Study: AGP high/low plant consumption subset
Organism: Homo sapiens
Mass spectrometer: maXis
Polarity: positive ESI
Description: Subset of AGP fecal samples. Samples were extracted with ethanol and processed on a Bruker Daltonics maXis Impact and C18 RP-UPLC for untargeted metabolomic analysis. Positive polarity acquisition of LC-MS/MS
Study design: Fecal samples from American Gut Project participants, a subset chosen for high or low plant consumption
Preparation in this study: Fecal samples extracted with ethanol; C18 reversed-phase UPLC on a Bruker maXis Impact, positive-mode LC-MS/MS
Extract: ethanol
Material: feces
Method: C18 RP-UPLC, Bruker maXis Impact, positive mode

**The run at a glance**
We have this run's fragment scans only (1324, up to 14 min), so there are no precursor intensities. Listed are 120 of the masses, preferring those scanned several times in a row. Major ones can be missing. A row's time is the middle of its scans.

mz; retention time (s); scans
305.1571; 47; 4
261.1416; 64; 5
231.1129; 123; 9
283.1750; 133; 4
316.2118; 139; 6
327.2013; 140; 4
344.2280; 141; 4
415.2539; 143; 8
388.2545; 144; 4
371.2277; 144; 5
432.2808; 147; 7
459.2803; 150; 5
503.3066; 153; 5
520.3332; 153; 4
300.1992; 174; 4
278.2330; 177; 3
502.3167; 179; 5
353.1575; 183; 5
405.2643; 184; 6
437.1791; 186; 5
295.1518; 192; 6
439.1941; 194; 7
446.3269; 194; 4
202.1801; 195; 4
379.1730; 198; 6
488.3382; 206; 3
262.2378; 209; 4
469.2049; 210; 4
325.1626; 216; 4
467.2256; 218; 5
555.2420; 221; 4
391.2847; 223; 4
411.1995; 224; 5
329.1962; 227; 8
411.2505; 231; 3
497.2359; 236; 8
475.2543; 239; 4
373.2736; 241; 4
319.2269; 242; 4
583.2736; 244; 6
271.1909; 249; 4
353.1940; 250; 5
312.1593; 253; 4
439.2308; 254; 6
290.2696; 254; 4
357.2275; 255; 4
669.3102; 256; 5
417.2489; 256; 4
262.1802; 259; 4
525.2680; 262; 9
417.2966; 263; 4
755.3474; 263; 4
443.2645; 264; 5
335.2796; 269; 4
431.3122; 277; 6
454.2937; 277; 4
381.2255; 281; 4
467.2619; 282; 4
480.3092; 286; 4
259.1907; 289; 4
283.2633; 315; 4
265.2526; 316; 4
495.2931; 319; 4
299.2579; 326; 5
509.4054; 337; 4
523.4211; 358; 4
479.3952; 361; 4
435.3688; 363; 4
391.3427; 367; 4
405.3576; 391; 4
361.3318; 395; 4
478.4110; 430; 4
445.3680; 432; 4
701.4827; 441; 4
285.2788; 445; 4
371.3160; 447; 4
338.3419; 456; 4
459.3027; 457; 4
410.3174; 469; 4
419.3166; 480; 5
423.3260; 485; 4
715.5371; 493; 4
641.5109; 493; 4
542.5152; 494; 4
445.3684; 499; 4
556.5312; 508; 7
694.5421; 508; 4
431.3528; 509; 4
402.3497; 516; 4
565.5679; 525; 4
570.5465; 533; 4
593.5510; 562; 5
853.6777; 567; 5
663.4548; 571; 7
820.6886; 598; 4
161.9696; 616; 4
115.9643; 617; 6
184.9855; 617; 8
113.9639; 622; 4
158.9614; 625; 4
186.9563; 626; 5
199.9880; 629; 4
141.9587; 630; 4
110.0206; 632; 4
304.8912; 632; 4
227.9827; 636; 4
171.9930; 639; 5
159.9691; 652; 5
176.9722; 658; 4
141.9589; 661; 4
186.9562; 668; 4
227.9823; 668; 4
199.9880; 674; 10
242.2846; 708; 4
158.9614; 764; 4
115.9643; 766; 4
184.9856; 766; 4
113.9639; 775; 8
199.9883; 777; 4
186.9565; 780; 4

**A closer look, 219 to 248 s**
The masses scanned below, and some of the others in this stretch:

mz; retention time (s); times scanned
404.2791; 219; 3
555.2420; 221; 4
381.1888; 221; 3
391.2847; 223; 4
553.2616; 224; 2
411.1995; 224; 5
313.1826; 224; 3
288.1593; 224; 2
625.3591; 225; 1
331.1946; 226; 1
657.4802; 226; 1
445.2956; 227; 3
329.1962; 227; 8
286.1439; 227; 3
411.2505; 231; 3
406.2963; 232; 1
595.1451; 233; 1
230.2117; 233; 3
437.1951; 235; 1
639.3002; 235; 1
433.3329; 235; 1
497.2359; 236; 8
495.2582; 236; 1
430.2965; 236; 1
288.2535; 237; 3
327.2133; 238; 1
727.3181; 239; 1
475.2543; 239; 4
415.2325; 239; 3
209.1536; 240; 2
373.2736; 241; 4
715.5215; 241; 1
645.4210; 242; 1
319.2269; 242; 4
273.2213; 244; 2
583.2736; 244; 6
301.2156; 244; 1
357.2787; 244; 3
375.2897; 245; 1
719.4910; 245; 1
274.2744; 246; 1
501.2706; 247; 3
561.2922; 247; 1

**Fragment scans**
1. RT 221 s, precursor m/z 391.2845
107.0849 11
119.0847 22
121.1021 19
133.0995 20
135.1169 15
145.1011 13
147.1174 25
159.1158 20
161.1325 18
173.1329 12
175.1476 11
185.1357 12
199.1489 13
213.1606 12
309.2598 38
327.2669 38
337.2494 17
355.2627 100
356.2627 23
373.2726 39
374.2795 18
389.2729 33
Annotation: Fragments: 355.2627 C24H35O2+, 147.1174 C11H15+. [M+H]+ of C24H38O4; a weak lead is 12-Ketolithocholic acid, CC(CCC(=O)O)C1CCC2C3CCC4CC(O)CCC4(C)C3CC(=O)C12C or something close to it.

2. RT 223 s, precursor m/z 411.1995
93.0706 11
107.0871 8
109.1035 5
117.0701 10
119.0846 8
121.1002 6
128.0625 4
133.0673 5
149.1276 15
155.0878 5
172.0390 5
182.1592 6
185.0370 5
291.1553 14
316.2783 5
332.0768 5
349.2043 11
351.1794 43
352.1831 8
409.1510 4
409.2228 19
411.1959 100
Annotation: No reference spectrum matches. No formula scored well. Mass differences fit C2H4O2 to 351.1794. Low-mass fragments fit 117.0701 C9H9+.

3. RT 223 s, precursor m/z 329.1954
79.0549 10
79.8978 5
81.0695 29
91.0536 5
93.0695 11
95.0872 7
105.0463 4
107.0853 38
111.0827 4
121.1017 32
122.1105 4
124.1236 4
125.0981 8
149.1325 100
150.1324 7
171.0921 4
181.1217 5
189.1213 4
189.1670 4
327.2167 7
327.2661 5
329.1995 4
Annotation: Fragments: 149.1325 C11H17+, 121.1017 C9H13+, 107.0853 C8H11+, 81.0695 C6H9+. Ion C17H29O6+, likely [M+H]+ of C17H28O6; structure open.

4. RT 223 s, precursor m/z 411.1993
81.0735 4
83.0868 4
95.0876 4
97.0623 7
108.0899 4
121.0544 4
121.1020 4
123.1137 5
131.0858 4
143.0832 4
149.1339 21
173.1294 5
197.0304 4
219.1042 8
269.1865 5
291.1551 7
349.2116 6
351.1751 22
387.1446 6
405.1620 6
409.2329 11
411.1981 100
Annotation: Ion formula probably C19H32NaO8+.

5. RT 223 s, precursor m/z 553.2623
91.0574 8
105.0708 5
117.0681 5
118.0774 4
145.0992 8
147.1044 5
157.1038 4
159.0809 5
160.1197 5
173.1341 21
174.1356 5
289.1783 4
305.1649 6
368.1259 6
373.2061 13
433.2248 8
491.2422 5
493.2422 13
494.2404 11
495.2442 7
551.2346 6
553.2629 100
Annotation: Ion formula probably C26H42NaO11+. This scan alone may not settle the call.

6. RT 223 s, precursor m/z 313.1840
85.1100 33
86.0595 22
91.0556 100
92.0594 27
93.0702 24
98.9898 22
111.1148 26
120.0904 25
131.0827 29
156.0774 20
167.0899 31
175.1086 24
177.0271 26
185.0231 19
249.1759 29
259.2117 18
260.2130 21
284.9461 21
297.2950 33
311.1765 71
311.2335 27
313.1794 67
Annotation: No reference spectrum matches. No formula scored well. Low-mass fragments fit 93.0702 C7H9+.

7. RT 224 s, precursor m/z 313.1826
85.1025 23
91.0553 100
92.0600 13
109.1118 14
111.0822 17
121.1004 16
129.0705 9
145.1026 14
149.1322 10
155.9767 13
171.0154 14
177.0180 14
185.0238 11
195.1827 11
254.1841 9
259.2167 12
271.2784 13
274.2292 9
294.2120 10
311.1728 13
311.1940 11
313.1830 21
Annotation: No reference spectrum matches. No formula scored well.

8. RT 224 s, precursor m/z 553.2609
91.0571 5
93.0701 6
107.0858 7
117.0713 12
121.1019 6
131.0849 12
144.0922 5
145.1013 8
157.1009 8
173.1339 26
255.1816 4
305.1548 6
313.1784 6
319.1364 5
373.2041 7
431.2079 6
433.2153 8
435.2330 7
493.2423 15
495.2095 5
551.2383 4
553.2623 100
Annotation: Ion formula probably C26H42NaO11+. This scan alone may not settle the call.

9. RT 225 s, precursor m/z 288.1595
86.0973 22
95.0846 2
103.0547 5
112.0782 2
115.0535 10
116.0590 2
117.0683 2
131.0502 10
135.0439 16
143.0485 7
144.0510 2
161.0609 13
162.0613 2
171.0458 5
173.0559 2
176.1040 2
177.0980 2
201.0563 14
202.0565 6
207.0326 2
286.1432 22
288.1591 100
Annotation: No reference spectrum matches. No formula scored well. Low-mass fragments fit 103.0547 C8H7+.

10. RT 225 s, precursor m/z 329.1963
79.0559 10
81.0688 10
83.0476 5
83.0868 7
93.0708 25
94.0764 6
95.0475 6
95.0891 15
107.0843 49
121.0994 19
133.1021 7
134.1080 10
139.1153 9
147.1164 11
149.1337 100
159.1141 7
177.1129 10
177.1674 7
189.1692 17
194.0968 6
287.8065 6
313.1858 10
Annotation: Ion C17H29O6+, likely [M+H]+ of C17H28O6; structure open. This scan alone may not settle the call.

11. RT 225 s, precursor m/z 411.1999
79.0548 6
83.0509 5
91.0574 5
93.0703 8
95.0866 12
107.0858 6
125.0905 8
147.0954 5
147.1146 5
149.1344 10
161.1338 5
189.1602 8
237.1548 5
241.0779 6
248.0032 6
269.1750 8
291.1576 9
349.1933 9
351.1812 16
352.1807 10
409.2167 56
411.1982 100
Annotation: Composition C19H32NaO8+; not identified further. This scan alone may not settle the call.

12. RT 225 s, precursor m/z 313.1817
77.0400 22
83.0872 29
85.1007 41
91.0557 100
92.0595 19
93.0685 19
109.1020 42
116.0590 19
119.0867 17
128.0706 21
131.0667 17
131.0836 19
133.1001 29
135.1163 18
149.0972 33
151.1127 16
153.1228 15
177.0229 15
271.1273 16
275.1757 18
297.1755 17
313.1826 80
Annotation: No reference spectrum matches. No formula scored well.

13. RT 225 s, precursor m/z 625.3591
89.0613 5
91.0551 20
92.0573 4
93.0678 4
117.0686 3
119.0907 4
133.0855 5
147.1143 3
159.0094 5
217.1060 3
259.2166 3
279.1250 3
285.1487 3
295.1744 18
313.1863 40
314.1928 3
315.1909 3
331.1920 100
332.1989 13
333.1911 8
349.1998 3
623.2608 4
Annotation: Fragment formulas: 333.1911 C17H33O2S2+, 331.1920 C20H27O4+, 91.0551 C7H7+. Ion formula probably C34H57O6S2+.

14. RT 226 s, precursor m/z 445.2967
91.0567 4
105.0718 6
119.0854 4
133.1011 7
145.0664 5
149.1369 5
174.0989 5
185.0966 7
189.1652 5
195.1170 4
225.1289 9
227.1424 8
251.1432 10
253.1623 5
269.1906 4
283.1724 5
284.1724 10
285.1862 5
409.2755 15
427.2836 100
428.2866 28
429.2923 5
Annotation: Composition C27H41O5+; not identified further. This scan alone may not settle the call.

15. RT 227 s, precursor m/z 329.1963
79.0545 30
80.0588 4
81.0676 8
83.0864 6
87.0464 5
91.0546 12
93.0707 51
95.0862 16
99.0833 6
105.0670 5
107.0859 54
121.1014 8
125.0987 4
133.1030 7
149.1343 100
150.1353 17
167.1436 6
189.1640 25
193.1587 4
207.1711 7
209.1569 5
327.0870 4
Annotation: Assigned ions: 107.0859 C8H11+, 93.0707 C7H9+. Ion C17H29O6+, likely [M+H]+ of C17H28O6; structure open.

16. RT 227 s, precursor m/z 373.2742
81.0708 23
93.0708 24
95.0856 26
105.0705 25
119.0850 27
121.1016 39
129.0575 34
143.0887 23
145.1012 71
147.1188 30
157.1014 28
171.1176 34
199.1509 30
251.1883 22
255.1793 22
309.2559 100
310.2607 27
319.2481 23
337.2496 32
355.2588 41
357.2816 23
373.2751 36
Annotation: Fragments: 171.1176 C13H15+, 157.1014 C12H13+, 145.1012 C11H13+, 121.1016 C9H13+, 119.0850 C9H11+, 95.0856 C7H11+. Composition C24H37O3+; not identified further.

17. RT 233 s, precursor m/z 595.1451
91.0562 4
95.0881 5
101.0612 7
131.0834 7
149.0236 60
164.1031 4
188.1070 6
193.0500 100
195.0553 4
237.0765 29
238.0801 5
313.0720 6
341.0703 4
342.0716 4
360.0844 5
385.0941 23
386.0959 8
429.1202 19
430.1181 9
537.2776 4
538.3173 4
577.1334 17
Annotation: Peaks explained: 429.1202 C22H21O9+, 237.0765 C12H13O5+, 193.0500 C10H9O4+, 149.0236 C8H5O3+. Tentatively O=C(O)c1ccc(C(=O)OCCOC(=O)c2ccc(C(=O)OCCOC(=O)c3ccc(C(=O)OCCO)cc3)cc2)cc1 (C30H26O13, [M+H]+).
Chance of each structure for C30H26O13 [M+H]+:
O=C(O)c1ccc(C(=O)OCCOC(=O)c2ccc(C(=O)OCCOC(=O)c3ccc(C(=O)OCCO)cc3)cc2)cc1, p=58%
something else, p=42%

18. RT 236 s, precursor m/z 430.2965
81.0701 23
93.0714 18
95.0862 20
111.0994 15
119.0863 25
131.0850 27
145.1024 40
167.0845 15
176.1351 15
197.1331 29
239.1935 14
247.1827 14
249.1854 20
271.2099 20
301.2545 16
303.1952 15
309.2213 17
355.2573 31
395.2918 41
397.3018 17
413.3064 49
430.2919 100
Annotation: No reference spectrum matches. No formula scored well. Mass differences fit C5H7NO3 to 301.2545. Low-mass fragments fit 119.0863 C9H11+, 95.0862 C7H11+, 81.0701 C6H9+.

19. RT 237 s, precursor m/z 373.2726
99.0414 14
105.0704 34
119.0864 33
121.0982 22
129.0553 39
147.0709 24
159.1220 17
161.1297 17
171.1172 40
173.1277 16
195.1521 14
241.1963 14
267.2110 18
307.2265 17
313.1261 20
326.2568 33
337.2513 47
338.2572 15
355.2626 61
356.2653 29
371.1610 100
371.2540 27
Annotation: Composition C24H37O3+; not identified further. This scan alone may not settle the call. Much of the strong signal is not assigned to this ion.

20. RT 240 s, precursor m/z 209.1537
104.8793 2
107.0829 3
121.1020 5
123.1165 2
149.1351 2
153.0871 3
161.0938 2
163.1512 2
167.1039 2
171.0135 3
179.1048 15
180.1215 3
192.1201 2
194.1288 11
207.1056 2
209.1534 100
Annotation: Composition C13H21O2+; not identified further. This scan alone may not settle the call.

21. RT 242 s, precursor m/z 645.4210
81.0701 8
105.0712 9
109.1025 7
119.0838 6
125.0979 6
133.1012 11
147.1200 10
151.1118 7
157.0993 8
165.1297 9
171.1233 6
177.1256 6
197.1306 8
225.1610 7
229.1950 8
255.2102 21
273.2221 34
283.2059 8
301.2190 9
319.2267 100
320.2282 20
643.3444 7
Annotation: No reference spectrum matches. No formula scored well. Low-mass fragments fit 151.1118 C10H15O+, 133.1012 C10H13+, 81.0701 C6H9+.

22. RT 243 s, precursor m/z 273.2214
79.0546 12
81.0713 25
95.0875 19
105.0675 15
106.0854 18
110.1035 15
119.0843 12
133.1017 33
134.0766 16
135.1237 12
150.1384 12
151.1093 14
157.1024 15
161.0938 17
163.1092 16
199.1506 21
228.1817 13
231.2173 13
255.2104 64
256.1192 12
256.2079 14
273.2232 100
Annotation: Assigned ions: 255.2104 C19H27+, 157.1024 C12H13+, 133.1017 C10H13+, 79.0546 C6H7+. Composition C19H29O+; not identified further. Much of the strong signal is not assigned to this ion.

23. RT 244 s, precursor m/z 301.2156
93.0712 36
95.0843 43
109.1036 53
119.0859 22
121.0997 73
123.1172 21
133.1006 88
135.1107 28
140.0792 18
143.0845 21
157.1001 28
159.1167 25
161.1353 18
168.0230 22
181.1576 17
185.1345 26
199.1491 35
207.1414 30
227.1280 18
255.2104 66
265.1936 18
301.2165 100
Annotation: Assigned ions: 255.2104 C19H27+, 199.1491 C15H19+, 159.1167 C12H15+, 133.1006 C10H13+, 123.1172 C9H15+, 119.0859 C9H11+. Composition C20H29O2+; not identified further.

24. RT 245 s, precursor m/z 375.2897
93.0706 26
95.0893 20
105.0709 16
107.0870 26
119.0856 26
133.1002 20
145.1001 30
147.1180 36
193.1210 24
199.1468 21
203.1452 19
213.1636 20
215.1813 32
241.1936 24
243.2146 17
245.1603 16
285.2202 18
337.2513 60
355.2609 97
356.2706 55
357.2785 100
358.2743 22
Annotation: Composition C24H39O3+; not identified further.

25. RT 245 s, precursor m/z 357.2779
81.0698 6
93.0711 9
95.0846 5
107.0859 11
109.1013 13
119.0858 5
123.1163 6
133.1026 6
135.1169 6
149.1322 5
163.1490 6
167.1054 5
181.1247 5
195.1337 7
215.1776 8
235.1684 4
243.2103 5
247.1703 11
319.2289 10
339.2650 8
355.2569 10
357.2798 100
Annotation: Fragments: 247.1703 C16H23O2+, 109.1013 C8H13+, 107.0859 C8H11+. Ion formula probably C24H37O2+.

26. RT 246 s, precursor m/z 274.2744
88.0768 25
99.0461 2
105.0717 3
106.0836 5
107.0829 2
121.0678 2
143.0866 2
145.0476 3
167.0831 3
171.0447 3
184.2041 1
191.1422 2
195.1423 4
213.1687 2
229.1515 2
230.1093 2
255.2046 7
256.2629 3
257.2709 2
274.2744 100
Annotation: Ion formula probably C16H36NO2+.

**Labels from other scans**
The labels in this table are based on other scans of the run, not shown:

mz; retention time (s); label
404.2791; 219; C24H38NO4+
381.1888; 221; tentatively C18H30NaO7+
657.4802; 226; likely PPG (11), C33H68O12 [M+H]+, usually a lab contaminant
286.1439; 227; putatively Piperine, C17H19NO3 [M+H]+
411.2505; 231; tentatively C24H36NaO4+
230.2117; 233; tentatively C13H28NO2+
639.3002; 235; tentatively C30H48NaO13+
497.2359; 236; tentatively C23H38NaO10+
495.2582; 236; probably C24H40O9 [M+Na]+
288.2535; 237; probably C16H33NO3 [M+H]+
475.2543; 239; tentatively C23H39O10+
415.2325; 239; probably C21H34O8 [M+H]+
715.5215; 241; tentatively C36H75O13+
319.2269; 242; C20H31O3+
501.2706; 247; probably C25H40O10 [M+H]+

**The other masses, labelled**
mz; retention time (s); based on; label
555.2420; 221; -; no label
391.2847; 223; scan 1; tentatively 12-Ketolithocholic acid or an isomer, C24H38O4 [M+H]+
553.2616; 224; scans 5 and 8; tentatively C26H42NaO11+
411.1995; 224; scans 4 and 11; tentatively C19H32NaO8+
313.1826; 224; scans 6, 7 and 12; no label
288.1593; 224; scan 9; no label
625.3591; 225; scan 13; tentatively C34H57O6S2+
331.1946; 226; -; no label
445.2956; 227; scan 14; probably C27H41O5+
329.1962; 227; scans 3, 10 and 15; probably C17H28O6 [M+H]+
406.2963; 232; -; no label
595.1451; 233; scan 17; tentatively O=C(O)c1ccc(C(=O)OCCOC(=O)c2ccc(C(=O)OCCOC(=O)c3ccc(C(=O)OCCO)cc3)cc2)cc1, C30H26O13 [M+H]+, usually a lab contaminant
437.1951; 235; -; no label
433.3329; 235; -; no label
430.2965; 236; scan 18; no label
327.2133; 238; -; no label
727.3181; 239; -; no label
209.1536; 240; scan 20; probably C13H21O2+
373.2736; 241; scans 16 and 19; probably C24H37O3+
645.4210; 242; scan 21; no label
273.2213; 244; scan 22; probably C19H29O+ (the spectrum may be mixed)
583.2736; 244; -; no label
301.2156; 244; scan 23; probably C20H29O2+
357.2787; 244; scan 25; tentatively C24H37O2+
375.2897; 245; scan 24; probably C24H39O3+
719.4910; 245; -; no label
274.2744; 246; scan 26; tentatively C16H36NO2+
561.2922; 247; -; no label